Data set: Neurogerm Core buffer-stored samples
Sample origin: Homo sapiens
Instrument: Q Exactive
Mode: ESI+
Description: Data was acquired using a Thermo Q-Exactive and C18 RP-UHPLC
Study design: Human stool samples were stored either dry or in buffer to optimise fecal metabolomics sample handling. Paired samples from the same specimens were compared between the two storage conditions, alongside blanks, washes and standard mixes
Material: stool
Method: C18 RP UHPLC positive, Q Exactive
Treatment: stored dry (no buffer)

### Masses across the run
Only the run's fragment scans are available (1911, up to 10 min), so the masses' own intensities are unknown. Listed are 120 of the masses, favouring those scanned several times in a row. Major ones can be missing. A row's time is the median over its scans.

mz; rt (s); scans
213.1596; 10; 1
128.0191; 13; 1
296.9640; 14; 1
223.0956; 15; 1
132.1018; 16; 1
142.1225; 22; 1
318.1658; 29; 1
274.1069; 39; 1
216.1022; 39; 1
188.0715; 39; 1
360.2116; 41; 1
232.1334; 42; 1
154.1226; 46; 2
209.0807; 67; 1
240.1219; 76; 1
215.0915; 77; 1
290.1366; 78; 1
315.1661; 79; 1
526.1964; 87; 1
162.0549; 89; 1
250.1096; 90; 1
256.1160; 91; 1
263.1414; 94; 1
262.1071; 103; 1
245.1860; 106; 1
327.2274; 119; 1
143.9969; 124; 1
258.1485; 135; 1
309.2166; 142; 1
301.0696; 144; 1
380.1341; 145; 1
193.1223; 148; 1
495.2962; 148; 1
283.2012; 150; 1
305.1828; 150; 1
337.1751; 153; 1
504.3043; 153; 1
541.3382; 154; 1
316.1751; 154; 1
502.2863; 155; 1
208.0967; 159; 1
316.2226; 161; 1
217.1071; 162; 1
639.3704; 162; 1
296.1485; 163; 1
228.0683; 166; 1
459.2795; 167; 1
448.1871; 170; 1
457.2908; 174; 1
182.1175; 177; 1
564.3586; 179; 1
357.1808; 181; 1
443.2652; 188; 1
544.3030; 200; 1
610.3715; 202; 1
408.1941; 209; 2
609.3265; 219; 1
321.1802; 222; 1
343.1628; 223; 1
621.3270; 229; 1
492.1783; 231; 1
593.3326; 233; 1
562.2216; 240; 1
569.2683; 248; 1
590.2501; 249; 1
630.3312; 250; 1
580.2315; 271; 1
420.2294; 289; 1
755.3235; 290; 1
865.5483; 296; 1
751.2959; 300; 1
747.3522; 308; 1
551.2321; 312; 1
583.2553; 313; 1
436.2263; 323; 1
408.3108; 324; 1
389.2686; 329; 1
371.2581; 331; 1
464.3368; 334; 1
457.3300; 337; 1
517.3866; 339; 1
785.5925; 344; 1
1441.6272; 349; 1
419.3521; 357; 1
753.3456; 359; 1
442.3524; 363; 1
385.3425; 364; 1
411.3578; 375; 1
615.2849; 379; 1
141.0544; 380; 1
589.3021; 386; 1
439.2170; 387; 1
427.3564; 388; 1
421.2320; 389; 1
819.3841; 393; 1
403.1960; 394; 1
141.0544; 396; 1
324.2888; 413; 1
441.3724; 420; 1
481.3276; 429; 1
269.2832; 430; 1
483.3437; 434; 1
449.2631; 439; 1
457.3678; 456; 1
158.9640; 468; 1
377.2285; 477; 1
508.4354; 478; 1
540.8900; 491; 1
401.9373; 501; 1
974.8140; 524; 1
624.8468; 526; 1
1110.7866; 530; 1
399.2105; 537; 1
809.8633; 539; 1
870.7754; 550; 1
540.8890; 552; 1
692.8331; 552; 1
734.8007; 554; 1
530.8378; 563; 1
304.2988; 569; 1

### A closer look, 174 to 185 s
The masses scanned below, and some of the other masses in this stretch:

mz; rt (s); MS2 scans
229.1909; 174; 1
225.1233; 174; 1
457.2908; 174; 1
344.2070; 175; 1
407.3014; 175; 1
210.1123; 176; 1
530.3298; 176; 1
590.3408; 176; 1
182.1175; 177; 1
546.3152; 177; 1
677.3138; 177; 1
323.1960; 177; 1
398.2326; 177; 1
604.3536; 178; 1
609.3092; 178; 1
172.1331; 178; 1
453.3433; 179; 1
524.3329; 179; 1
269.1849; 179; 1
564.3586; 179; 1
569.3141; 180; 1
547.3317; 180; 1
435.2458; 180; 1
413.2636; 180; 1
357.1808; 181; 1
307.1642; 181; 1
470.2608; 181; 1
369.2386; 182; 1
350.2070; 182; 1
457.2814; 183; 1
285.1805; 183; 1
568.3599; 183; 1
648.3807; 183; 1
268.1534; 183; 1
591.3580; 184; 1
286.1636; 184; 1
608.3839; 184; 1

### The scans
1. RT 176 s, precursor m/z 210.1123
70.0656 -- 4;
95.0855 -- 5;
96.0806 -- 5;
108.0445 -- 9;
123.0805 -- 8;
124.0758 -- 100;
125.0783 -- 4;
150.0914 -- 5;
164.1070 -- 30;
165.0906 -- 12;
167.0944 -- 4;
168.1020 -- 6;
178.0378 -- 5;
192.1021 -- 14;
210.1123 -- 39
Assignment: Ion C11H16NO3+, likely [M+H]+ of C11H15NO3; structure open.
Peak formulas, by exact mass:
  95.0855 = C7H11+
  96.0806 = C6H10N+
  108.0445 = C6H6NO+
  123.0805 = C8H11O+ (C3H5NO2 lost)
  124.0758 = C7H10NO+ (C4H6O2 lost)
  150.0914 = C9H12NO+ (C2H4O2 lost)
  164.1070 = C10H14NO+ (CH2O2 lost)
  165.0906 = C10H13O2+ (CH3NO lost)
  168.1020 = C9H14NO2+ (C2H2O lost)
  192.1021 = C11H14NO2+ (H2O lost)
  210.1123 = C11H16NO3+ precursor

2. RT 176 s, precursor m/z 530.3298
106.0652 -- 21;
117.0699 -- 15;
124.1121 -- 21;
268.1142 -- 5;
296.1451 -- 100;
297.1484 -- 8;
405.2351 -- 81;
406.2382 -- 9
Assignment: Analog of Maraviroc (Cc1nnc(C(C)C)n1C1CC2CCC(C1)N2CCC(NC(=O)C1CCC(F)(F)CC1)c1ccccc1); mass difference +15.9949, +O. That gives C29H41F2N5O2 ([M+H]+). Most simply an extra oxygen (hydroxylated or oxidized form), position undetermined. The scaffold is a hypothesis.
Peak formulas, by exact mass:
  106.0652 = C7H8N+
  117.0699 = C9H9+
  124.1121 = C8H14N+

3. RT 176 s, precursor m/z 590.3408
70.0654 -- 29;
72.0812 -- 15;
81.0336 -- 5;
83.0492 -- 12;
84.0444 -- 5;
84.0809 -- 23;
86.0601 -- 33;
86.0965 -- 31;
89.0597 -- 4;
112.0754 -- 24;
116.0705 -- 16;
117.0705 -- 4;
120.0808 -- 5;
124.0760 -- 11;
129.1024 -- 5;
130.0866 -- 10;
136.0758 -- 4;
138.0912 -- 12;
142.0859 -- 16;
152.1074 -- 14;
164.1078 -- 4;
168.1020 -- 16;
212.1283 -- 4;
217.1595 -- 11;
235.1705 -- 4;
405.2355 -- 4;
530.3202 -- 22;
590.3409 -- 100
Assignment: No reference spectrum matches. No confident formula. Precursor loses C2H4O2 to 530.3202. Low-mass fragments fit 152.1074 C9H14NO+, 136.0758 C8H10NO+, 130.0866 C6H12NO2+, 129.1024 C6H13N2O+, 124.0760 C7H10NO+, 120.0808 C8H10N+, 117.0705 C9H9+, 116.0705 C5H10NO2+, 89.0597 C4H9O2+, 86.0965 C5H12N+, 86.0601 C4H8NO+, 84.0809 C5H10N+, 84.0444 C4H6NO+, 83.0492 C5H7O+, 81.0336 C5H5O+, 72.0812 C4H10N+, 70.0654 C4H8N+. Often a marker: 120.0808 (phenylalanine immonium), 86.0965 (leucine or isoleucine immonium), 84.0809 (lysine or pipecolate immonium); isomers are possible.

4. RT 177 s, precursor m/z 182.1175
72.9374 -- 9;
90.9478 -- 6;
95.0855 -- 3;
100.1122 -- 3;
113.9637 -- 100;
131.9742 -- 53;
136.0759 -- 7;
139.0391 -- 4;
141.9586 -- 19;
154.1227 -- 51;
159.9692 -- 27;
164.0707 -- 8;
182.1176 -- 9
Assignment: Best ion formula, uncertain: C10H16NO2+. This spectrum alone may not be enough to confirm it. Much of the strong signal is not assigned to this ion.

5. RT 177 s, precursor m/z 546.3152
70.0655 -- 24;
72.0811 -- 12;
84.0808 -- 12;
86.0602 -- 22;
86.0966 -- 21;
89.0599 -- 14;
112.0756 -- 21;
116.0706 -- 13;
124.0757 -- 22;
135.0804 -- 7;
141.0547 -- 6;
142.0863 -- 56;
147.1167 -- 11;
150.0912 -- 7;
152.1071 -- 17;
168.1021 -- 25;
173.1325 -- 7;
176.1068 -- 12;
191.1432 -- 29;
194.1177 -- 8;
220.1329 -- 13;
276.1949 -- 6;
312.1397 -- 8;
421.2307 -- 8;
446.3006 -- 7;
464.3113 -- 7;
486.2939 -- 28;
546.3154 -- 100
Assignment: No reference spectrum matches. No confident formula. Precursor loses C2H4O2 to 486.2939. Low-mass fragments fit 173.1325 C13H17+, 152.1071 C9H14NO+, 150.0912 C9H12NO+, 147.1167 C11H15+, 142.0863 C7H12NO2+, 141.0547 C7H9O3+, 135.0804 C9H11O+, 124.0757 C7H10NO+, 116.0706 C5H10NO2+, 112.0756 C6H10NO+, 89.0599 C4H9O2+, 86.0966 C5H12N+, 86.0602 C4H8NO+, 84.0808 C5H10N+, 72.0811 C4H10N+, 70.0655 C4H8N+. Often a marker: 89.0599 (polyethylene glycol unit), 86.0966 (leucine or isoleucine immonium), 84.0808 (lysine or pipecolate immonium); isomers are possible.

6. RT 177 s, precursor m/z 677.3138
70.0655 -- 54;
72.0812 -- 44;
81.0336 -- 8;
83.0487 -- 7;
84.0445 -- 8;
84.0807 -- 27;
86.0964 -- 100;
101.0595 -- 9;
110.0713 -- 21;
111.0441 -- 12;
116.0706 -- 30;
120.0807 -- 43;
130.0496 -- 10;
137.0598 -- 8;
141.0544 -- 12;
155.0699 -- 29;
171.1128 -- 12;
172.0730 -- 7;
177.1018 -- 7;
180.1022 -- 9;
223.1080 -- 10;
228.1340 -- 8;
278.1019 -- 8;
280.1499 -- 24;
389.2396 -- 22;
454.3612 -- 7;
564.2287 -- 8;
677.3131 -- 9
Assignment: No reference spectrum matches. No confident formula. Low-mass fragments fit 171.1128 C8H15N2O2+, 130.0496 C5H8NO3+, 120.0807 C8H10N+, 116.0706 C5H10NO2+, 111.0441 C6H7O2+, 110.0713 C5H8N3+, 86.0964 C5H12N+, 84.0807 C5H10N+, 84.0445 C4H6NO+, 81.0336 C5H5O+, 72.0812 C4H10N+, 70.0655 C4H8N+. Often a marker: 120.0807 (phenylalanine immonium), 110.0713 (histidine immonium), 86.0964 (leucine or isoleucine immonium); isomers are possible.

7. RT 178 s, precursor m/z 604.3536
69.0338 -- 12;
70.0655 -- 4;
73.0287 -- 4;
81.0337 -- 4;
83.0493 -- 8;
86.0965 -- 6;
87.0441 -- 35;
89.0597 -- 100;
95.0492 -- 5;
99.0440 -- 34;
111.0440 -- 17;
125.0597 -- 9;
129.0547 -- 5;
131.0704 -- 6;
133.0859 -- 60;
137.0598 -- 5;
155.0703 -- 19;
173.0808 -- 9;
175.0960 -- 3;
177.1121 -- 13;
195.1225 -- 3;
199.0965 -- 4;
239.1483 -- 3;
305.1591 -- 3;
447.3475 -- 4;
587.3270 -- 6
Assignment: Ion C26H54NO14+, likely [M+NH4]+ of C26H50O14; structure open.
Peak formulas, by exact mass:
  69.0338 = C4H5O+
  83.0493 = C5H7O+
  87.0441 = C4H7O2+
  89.0597 = C4H9O2+
  95.0492 = C6H7O+
  99.0440 = C5H7O2+
  111.0440 = C6H7O2+
  125.0597 = C7H9O2+
  129.0547 = C6H9O3+
  131.0704 = C6H11O3+
  133.0859 = C6H13O3+
  137.0598 = C8H9O2+
  155.0703 = C8H11O3+
  173.0808 = C8H13O4+
  177.1121 = C8H17O4+
  199.0965 = C10H15O4+
  587.3270 = C26H51O14+ (NH3 lost)

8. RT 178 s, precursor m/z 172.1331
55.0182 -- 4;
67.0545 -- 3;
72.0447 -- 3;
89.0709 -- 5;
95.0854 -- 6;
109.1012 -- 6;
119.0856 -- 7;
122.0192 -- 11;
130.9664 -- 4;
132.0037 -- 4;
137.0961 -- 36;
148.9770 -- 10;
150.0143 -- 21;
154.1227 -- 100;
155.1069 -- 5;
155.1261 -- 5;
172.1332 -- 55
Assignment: Tentative: gabapentin (C9H17NO2, [M+H]+), NCC1(CC(=O)O)CCCCC1, or a close isomer.
Peak formulas, by exact mass:
  55.0182 = C3H3O+
  67.0545 = C5H7+
  95.0854 = C7H11+ (C2H7NO2 lost)
  109.1012 = C8H13+ (CH5NO2 lost)
  119.0856 = C9H11+ (2 H2O + NH3 lost)
  137.0961 = C9H13O+ (H2O + NH3 lost)
  154.1227 = C9H16NO+ (H2O lost)
  155.1069 = C9H15O2+ (NH3 lost)
  172.1332 = C9H18NO2+ precursor

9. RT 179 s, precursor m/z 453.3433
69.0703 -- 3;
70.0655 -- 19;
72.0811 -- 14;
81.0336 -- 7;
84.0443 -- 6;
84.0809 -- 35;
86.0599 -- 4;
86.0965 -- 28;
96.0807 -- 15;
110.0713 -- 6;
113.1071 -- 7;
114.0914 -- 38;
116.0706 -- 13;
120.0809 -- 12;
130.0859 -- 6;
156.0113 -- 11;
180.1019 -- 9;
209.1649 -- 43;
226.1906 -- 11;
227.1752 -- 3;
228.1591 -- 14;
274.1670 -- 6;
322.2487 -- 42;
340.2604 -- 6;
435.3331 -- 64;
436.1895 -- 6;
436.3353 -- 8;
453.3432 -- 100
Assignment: Formula C24H44N4O4 ([M+H]+), rings plus double bonds: 5. No structure assigned.
Peak formulas, by exact mass:
  69.0703 = C5H9+
  70.0655 = C4H8N+
  72.0811 = C4H10N+
  81.0336 = C5H5O+
  84.0443 = C4H6NO+
  84.0809 = C5H10N+
  86.0599 = C4H8NO+
  86.0965 = C5H12N+
  96.0807 = C6H10N+
  110.0713 = C5H8N3+
  113.1071 = C6H13N2+
  114.0914 = C6H12NO+
  116.0706 = C5H10NO2+
  120.0809 = C8H10N+
  130.0859 = C6H12NO2+
  180.1019 = C10H14NO2+
  209.1649 = C12H21N2O+
  226.1906 = C12H24N3O+
  227.1752 = C12H23N2O2+
  228.1591 = C12H22NO3+
  322.2487 = C18H32N3O2+
  340.2604 = C18H34N3O3+
  435.3331 = C24H43N4O3+ (H2O lost)
  453.3432 = C24H45N4O4+ precursor

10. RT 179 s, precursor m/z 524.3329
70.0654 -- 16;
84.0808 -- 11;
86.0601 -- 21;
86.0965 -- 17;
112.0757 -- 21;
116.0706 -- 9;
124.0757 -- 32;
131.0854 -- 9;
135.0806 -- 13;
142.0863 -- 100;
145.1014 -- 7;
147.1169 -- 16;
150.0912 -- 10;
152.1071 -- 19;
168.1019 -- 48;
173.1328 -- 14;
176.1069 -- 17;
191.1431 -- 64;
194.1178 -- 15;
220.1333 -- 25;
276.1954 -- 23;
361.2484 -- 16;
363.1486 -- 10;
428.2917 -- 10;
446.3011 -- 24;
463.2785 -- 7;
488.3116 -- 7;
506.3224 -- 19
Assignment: Best ion formula, uncertain: C27H46N3O7+.
Peak formulas, by exact mass:
  70.0654 = C4H8N+
  84.0808 = C5H10N+
  86.0601 = C4H8NO+
  86.0965 = C5H12N+
  112.0757 = C6H10NO+
  116.0706 = C5H10NO2+
  124.0757 = C7H10NO+
  131.0854 = C10H11+
  135.0806 = C9H11O+
  142.0863 = C7H12NO2+
  145.1014 = C11H13+
  147.1169 = C11H15+
  150.0912 = C9H12NO+
  152.1071 = C9H14NO+
  168.1019 = C9H14NO2+
  173.1328 = C13H17+
  176.1069 = C11H14NO+
  191.1431 = C13H19O+
  194.1178 = C11H16NO2+
  220.1333 = C13H18NO2+
  276.1954 = C17H26NO2+
  361.2484 = C21H33N2O3+
  428.2917 = C25H38N3O3+
  446.3011 = C25H40N3O4+ (C2H6O3 lost)
  463.2785 = C25H39N2O6+ (C2H7NO lost)
  488.3116 = C27H42N3O5+ (2 H2O lost)
  506.3224 = C27H44N3O6+ (H2O lost)

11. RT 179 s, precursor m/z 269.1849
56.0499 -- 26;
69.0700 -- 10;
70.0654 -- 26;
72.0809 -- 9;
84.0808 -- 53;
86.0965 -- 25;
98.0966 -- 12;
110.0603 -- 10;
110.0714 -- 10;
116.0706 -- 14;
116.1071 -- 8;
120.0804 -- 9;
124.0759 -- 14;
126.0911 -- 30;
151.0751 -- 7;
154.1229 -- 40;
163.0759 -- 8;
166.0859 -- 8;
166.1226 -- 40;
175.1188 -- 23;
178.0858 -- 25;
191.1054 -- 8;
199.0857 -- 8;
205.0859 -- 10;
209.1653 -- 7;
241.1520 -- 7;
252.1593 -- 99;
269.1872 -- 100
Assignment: C14H25N2O3+ fits the precursor's mass; [M+H]+ of C14H24N2O3. Structure not assigned.
Peak formulas, by exact mass:
  56.0499 = C3H6N+
  69.0700 = C5H9+
  70.0654 = C4H8N+
  72.0809 = C4H10N+
  84.0808 = C5H10N+
  86.0965 = C5H12N+
  98.0966 = C6H12N+
  110.0603 = C6H8NO+
  116.0706 = C5H10NO2+
  116.1071 = C6H14NO+
  120.0804 = C8H10N+
  124.0759 = C7H10NO+
  126.0911 = C7H12NO+
  151.0751 = C9H11O2+
  154.1229 = C9H16NO+
  166.0859 = C9H12NO2+
  166.1226 = C10H16NO+
  209.1653 = C12H21N2O+ (C2H4O2 lost)
  252.1593 = C14H22NO3+ (NH3 lost)
  269.1872 = C14H25N2O3+ precursor

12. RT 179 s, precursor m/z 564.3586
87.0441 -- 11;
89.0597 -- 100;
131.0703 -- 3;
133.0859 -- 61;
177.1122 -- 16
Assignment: dodecaethylene glycol, C24H50O13, [M+NH4]+, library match (level 2). SMILES OCCOCCOCCOCCOCCOCCOCCOCCOCCOCCOCCOCCO Stereochemistry is not determined. (Organooxygen compounds).
Peak formulas, by exact mass:
  87.0441 = C4H7O2+
  89.0597 = C4H9O2+ from *CCOCCO
  131.0703 = C6H11O3+
  133.0859 = C6H13O3+ from *CCOCCOCCO
  177.1122 = C8H17O4+ from *CCOCCOCCOCCO

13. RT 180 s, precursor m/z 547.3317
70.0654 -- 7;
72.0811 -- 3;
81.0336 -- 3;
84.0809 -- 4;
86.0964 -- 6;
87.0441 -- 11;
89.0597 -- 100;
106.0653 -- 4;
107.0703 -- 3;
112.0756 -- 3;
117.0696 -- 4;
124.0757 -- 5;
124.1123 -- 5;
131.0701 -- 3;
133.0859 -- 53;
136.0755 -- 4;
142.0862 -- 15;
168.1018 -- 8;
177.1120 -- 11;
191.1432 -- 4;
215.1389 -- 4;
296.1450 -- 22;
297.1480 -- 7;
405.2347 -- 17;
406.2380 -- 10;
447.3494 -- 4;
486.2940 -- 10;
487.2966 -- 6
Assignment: Comes out with scan 12, and the two masses fit one molecule, C24H50O13, as [M+NH4]+ there and [M+H]+ here. Likely dodecaethylene glycol, OCCOCCOCCOCCOCCOCCOCCOCCOCCOCCOCCOCCO (C24H50O13, [M+H]+). Class: Organooxygen compounds.
Chance of each structure for C24H50O13 [M+H]+:
  0.84 dodecaethylene glycol, OCCOCCOCCOCCOCCOCCOCCOCCOCCOCCOCCOCCO
  0.04 OCCOCCOCCOCCOCCOCCCCOCCOCCOCCOCCOCCOO
  0.12 something else
Peak formulas, by exact mass:
  87.0441 = C4H7O2+
  89.0597 = C4H9O2+ from *CCOCCO
  133.0859 = C6H13O3+ from *CCOCCOCCO
  177.1120 = C8H17O4+ from *CCOCCOCCOCCO
  191.1432 = C13H19O+

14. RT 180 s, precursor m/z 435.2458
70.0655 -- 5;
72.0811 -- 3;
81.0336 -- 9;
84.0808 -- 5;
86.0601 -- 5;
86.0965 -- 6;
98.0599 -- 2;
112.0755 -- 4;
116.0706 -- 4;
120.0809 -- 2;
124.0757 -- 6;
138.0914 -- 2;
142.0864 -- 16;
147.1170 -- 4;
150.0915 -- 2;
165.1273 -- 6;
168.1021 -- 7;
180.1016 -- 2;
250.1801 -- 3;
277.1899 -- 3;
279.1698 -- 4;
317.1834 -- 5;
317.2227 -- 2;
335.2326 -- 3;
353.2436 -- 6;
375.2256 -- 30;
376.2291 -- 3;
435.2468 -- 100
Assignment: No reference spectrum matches. No confident formula. Precursor loses C2H4O2 to 375.2256. Low-mass fragments fit 165.1273 C11H17O+, 150.0915 C9H12NO+, 147.1170 C11H15+, 142.0864 C7H12NO2+, 138.0914 C8H12NO+, 124.0757 C7H10NO+, 120.0809 C8H10N+, 116.0706 C5H10NO2+, 86.0965 C5H12N+, 86.0601 C4H8NO+, 84.0808 C5H10N+, 81.0336 C5H5O+, 72.0811 C4H10N+, 70.0655 C4H8N+. Often a marker: 86.0965 (leucine or isoleucine immonium), 84.0808 (lysine or pipecolate immonium), 70.0655 (proline immonium); isomers are possible.

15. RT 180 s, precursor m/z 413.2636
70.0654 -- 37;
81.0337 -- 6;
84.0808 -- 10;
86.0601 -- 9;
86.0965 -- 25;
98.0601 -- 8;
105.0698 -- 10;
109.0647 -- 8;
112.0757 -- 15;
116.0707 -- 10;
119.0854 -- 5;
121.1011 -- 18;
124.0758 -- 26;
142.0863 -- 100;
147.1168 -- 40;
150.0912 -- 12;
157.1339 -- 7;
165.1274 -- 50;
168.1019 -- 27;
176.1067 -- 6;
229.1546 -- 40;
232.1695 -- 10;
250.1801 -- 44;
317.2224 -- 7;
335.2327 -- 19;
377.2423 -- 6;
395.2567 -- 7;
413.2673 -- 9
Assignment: Best ion formula, uncertain: C21H37N2O6+.
Peak formulas, by exact mass:
  70.0654 = C4H8N+
  81.0337 = C5H5O+
  84.0808 = C5H10N+
  86.0601 = C4H8NO+
  86.0965 = C5H12N+
  98.0601 = C5H8NO+
  105.0698 = C8H9+
  109.0647 = C7H9O+
  112.0757 = C6H10NO+
  116.0707 = C5H10NO2+
  119.0854 = C9H11+
  121.1011 = C9H13+
  124.0758 = C7H10NO+
  142.0863 = C7H12NO2+
  147.1168 = C11H15+
  150.0912 = C9H12NO+
  157.1339 = C8H17N2O+
  165.1274 = C11H17O+
  168.1019 = C9H14NO2+
  176.1067 = C11H14NO+
  229.1546 = C11H21N2O3+
  232.1695 = C15H22NO+
  250.1801 = C15H24NO2+
  317.2224 = C19H29N2O2+
  335.2327 = C19H31N2O3+ (C2H6O3 lost)
  377.2423 = C21H33N2O4+ (2 H2O lost)
  413.2673 = C21H37N2O6+ precursor

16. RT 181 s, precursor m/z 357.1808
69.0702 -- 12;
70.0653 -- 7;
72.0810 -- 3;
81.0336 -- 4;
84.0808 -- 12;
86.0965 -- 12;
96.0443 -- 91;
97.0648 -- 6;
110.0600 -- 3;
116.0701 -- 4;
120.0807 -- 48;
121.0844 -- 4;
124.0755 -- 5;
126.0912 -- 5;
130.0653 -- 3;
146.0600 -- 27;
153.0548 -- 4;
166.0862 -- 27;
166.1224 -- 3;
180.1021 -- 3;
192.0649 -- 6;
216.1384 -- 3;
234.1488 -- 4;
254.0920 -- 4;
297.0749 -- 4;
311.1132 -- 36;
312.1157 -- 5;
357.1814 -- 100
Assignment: Ion C20H25N2O4+, likely [M+H]+ of C20H24N2O4; structure open. Class: Carboxylic acids and derivatives.
Peak formulas, by exact mass:
  69.0702 = C5H9+
  70.0653 = C4H8N+
  81.0336 = C5H5O+
  84.0808 = C5H10N+
  86.0965 = C5H12N+
  96.0443 = C5H6NO+
  97.0648 = C6H9O+
  116.0701 = C5H10NO2+
  120.0807 = C8H10N+
  124.0755 = C7H10NO+
  126.0912 = C7H12NO+
  146.0600 = C9H8NO+
  153.0548 = C8H9O3+
  166.0862 = C9H12NO2+
  192.0649 = C10H10NO3+
  357.1814 = C20H25N2O4+ precursor

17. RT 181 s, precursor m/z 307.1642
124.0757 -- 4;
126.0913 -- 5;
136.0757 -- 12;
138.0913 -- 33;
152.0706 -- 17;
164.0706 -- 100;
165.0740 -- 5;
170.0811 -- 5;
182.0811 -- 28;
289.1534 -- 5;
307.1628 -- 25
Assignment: Composition C16H23N2O4+; not identified further.
Peak formulas, by exact mass:
  126.0913 = C7H12NO+
  136.0757 = C8H10NO+
  138.0913 = C8H12NO+
  152.0706 = C8H10NO2+
  164.0706 = C9H10NO2+
  170.0811 = C8H12NO3+
  182.0811 = C9H12NO3+
  289.1534 = C16H21N2O3+ (H2O lost)
  307.1628 = C16H23N2O4+ precursor

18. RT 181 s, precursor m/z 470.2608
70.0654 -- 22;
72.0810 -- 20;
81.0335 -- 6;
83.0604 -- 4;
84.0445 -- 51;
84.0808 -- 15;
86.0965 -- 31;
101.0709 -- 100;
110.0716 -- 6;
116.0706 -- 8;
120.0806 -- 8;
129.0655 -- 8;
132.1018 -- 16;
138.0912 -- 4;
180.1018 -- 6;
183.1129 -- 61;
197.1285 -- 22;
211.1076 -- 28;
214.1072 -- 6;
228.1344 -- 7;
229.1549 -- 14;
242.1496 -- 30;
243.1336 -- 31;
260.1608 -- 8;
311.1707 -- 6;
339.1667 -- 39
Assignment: Ion C21H36N5O7+, likely [M+H]+ of C21H35N5O7; structure open. Class: Polypeptides.
Peak formulas, by exact mass:
  70.0654 = C4H8N+
  72.0810 = C4H10N+
  81.0335 = C5H5O+
  83.0604 = C4H7N2+
  84.0445 = C4H6NO+
  84.0808 = C5H10N+
  86.0965 = C5H12N+
  101.0709 = C4H9N2O+
  110.0716 = C5H8N3+
  116.0706 = C5H10NO2+
  120.0806 = C8H10N+
  129.0655 = C5H9N2O2+
  132.1018 = C6H14NO2+
  138.0912 = C8H12NO+
  180.1018 = C10H14NO2+
  183.1129 = C9H15N2O2+
  197.1285 = C10H17N2O2+
  211.1076 = C10H15N2O3+
  214.1072 = C10H16NO4+
  228.1344 = C10H18N3O3+
  229.1549 = C11H21N2O3+
  242.1496 = C11H20N3O3+
  243.1336 = C11H19N2O4+
  260.1608 = C11H22N3O4+
  311.1707 = C14H23N4O4+
  339.1667 = C15H23N4O5+

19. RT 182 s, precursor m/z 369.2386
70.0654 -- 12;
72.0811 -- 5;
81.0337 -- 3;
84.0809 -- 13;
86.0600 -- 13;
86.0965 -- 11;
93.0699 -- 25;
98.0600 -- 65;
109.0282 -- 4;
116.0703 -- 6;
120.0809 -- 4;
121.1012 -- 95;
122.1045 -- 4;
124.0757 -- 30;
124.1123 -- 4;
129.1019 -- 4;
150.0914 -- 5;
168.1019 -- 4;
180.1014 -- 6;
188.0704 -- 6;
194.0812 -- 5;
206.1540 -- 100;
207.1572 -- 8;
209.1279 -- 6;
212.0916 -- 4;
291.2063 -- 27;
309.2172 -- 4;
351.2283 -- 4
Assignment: Best ion formula, uncertain: C19H33N2O5+.
Peak formulas, by exact mass:
  70.0654 = C4H8N+
  72.0811 = C4H10N+
  84.0809 = C5H10N+
  86.0600 = C4H8NO+
  86.0965 = C5H12N+
  93.0699 = C7H9+
  98.0600 = C5H8NO+
  116.0703 = C5H10NO2+
  121.1012 = C9H13+
  124.0757 = C7H10NO+
  150.0914 = C9H12NO+
  168.1019 = C9H14NO2+
  180.1014 = C10H14NO2+
  188.0704 = C11H10NO2+
  194.0812 = C10H12NO3+
  206.1540 = C13H20NO+
  209.1279 = C11H17N2O2+
  212.0916 = C10H14NO4+
  291.2063 = C17H27N2O2+ (C2H6O3 lost)
  351.2283 = C19H31N2O4+ (H2O lost)

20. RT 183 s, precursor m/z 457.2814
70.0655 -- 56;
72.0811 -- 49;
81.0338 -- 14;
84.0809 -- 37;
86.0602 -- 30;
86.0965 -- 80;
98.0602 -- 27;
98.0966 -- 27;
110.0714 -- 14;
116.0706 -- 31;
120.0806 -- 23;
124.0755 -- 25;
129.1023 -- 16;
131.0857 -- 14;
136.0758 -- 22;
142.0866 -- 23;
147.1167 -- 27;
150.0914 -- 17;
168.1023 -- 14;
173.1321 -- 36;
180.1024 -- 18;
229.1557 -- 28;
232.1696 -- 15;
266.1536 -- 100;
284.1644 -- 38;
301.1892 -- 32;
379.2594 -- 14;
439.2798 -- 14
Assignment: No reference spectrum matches. No confident formula. Low-mass fragments fit 173.1321 C13H17+, 150.0914 C9H12NO+, 147.1167 C11H15+, 142.0866 C7H12NO2+, 136.0758 C8H10NO+, 131.0857 C10H11+, 129.1023 C6H13N2O+, 120.0806 C8H10N+, 116.0706 C5H10NO2+, 98.0966 C6H12N+, 98.0602 C5H8NO+, 86.0965 C5H12N+, 86.0602 C4H8NO+, 84.0809 C5H10N+, 81.0338 C5H5O+, 72.0811 C4H10N+, 70.0655 C4H8N+. Often a marker: 136.0758 (tyrosine immonium), 120.0806 (phenylalanine immonium), 86.0965 (leucine or isoleucine immonium); isomers are possible.

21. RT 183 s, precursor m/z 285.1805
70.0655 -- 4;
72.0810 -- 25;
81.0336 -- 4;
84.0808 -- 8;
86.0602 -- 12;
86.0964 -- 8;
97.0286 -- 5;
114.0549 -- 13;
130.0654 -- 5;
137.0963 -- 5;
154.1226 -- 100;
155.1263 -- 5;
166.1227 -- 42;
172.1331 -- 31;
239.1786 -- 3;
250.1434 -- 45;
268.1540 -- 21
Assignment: Composition C14H25N2O4+; not identified further. Class: Carboxylic acids and derivatives.
Peak formulas, by exact mass:
  72.0810 = C4H10N+
  84.0808 = C5H10N+
  86.0602 = C4H8NO+
  86.0964 = C5H12N+
  97.0286 = C5H5O2+
  114.0549 = C5H8NO2+
  130.0654 = C9H8N+
  137.0963 = C9H13O+
  154.1226 = C9H16NO+
  166.1227 = C10H16NO+
  172.1331 = C9H18NO2+
  250.1434 = C14H20NO3+ (H2O + NH3 lost)
  268.1540 = C14H22NO4+ (NH3 lost)

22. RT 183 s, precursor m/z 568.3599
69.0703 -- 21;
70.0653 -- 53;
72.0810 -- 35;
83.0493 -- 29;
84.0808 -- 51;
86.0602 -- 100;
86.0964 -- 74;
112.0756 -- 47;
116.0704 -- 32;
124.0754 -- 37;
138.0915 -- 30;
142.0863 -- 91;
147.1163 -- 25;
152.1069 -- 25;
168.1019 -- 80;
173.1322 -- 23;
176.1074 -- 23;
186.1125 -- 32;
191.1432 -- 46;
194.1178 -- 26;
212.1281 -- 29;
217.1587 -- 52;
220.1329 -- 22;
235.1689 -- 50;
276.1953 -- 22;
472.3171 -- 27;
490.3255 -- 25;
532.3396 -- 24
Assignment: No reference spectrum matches. Ranked ion formulas (unconfirmed): C27H55NO9P+, score 0.70; C32H51NNaO6+, score 0.20; C29H50N3O8+, score 0.10. The first would be C27H54NO9P as [M+H]+. If C27H55NO9P+: assigned ions: 532.3396 C27H51NO7P+, 472.3171 C25H47NO5P+, 276.1953 C17H26NO2+, 235.1689 C15H23O2+, 220.1329 C13H18NO2+, 217.1587 C15H21O+, 212.1281 C11H18NO3+, 194.1178 C11H16NO2+, 191.1432 C13H19O+, 186.1125 C9H16NO3+, 176.1074 C11H14NO+, 173.1322 C13H17+, 168.1019 C9H14NO2+, 152.1069 C9H14NO+, 147.1163 C11H15+, 142.0863 C7H12NO2+, 138.0915 C8H12NO+, 124.0754 C7H10NO+, 116.0704 C5H10NO2+, 112.0756 C6H10NO+, 86.0964 C5H12N+, 86.0602 C4H8NO+, 84.0808 C5H10N+, 83.0493 C5H7O+, 72.0810 C4H10N+, 70.0653 C4H8N+, 69.0703 C5H9+. Precursor loses 2 H2O to 532.3396.

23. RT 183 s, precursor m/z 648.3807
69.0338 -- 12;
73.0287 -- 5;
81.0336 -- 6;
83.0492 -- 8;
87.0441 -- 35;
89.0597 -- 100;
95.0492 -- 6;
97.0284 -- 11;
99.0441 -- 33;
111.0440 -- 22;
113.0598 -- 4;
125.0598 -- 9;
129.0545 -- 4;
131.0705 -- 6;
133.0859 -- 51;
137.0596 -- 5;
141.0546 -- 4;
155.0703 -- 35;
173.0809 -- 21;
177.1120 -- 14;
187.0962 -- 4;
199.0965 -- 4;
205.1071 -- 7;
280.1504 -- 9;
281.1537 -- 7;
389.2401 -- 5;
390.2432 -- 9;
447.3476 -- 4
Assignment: Ion C28H58NO15+, likely [M+NH4]+ of C28H54O15; structure open.
Chance of each structure for C28H54O15 [M+NH4]+:
  0.14 OCCOCCOCCOCCOCCOCCOC1COC2C(OCCOCCOCCOCCOCCO)COC12 (in silico)
  0.86 something else
Peak formulas, by exact mass:
  69.0338 = C4H5O+
  73.0287 = C3H5O2+
  81.0336 = C5H5O+
  83.0492 = C5H7O+
  87.0441 = C4H7O2+
  89.0597 = C4H9O2+
  95.0492 = C6H7O+
  97.0284 = C5H5O2+
  99.0441 = C5H7O2+
  111.0440 = C6H7O2+
  125.0598 = C7H9O2+
  131.0705 = C6H11O3+
  133.0859 = C6H13O3+
  137.0596 = C8H9O2+
  141.0546 = C7H9O3+
  155.0703 = C8H11O3+
  173.0809 = C8H13O4+
  177.1120 = C8H17O4+
  205.1071 = C9H17O5+
  281.1537 = C19H21O2+

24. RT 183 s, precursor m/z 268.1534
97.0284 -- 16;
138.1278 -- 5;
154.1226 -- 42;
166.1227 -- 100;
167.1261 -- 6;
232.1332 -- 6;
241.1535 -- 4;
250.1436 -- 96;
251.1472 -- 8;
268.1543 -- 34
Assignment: Composition C14H22NO4+; not identified further.
Peak formulas, by exact mass:
  97.0284 = C5H5O2+
  138.1278 = C9H16N+
  154.1226 = C9H16NO+
  166.1227 = C10H16NO+
  232.1332 = C14H18NO2+ (2 H2O lost)
  250.1436 = C14H20NO3+ (H2O lost)
  268.1543 = C14H22NO4+ precursor

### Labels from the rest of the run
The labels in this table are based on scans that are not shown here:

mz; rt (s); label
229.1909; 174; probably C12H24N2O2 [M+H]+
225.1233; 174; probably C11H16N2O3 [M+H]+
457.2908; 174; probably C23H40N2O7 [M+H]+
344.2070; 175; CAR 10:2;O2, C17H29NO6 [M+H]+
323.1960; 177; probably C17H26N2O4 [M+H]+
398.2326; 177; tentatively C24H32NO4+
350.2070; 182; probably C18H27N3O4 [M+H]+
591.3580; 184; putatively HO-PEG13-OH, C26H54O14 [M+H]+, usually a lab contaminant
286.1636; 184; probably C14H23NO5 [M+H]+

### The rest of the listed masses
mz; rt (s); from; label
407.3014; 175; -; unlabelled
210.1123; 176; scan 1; probably C11H15NO3 [M+H]+
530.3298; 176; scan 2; probably C29H41F2N5O2 [M+H]+
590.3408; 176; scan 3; unlabelled
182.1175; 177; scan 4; tentatively C10H16NO2+ (the spectrum may be mixed)
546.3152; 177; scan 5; unlabelled
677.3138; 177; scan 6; unlabelled
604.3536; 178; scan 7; probably C26H50O14 [M+NH4]+, in a PEG-type series, so probably a contaminant
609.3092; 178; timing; probably [M+Na]+ of the molecule that gives 604.3536 (C26H50O14), in a PEG-type series, so probably a contaminant
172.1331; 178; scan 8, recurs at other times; tentatively gabapentin or an isomer, C9H17NO2 [M+H]+ (perhaps background, or a peak's tail)
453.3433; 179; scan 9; probably C24H44N4O4 [M+H]+
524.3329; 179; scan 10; tentatively C27H46N3O7+
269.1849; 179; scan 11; probably C14H24N2O3 [M+H]+
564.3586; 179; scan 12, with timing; probably [M+NH4]+ of the molecule that gives 547.3317 (likely dodecaethylene glycol), usually a lab contaminant
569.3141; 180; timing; probably [M+Na]+ of the molecule that gives 547.3317 (likely dodecaethylene glycol), usually a lab contaminant
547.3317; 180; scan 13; likely dodecaethylene glycol, C24H50O13 [M+H]+, usually a lab contaminant
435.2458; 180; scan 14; unlabelled
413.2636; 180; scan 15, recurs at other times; tentatively C21H37N2O6+ (perhaps background, or a peak's tail)
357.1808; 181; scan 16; probably C20H24N2O4 [M+H]+
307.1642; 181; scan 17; C16H23N2O4+
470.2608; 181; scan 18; probably C21H35N5O7 [M+H]+
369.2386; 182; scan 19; tentatively C19H33N2O5+
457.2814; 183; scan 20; unlabelled
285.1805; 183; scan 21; C14H25N2O4+
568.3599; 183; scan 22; unlabelled
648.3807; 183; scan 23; probably C28H54O15 [M+NH4]+, in a PEG-type series, so probably a contaminant
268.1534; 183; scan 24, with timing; probably [M+H-H2O]+ of the molecule that gives 286.1636 (C14H23NO5)
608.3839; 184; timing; probably [M+NH4]+ of the molecule that gives 591.3580 (putatively HO-PEG13-OH), usually a lab contaminant

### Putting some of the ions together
- At 178 s, 2 masses probably come from one molecule, C26H50O14, in a PEG-type series, so probably a contaminant: 604.3536 [M+NH4]+ and 609.3092 [M+Na]+.
- At 180 s, 3 masses probably come from one molecule, likely dodecaethylene glycol (C24H50O13), usually a lab contaminant: 547.3317 [M+H]+, 569.3141 [M+Na]+ and 564.3586 [M+NH4]+.
- At 184 s, 2 masses probably come from one molecule, putatively HO-PEG13-OH (C26H54O14), usually a lab contaminant: 591.3580 [M+H]+ and 608.3839 [M+NH4]+.
- At 184 s, 2 masses probably come from one molecule, C14H23NO5: 286.1636 [M+H]+ and 268.1534 [M+H-H2O]+.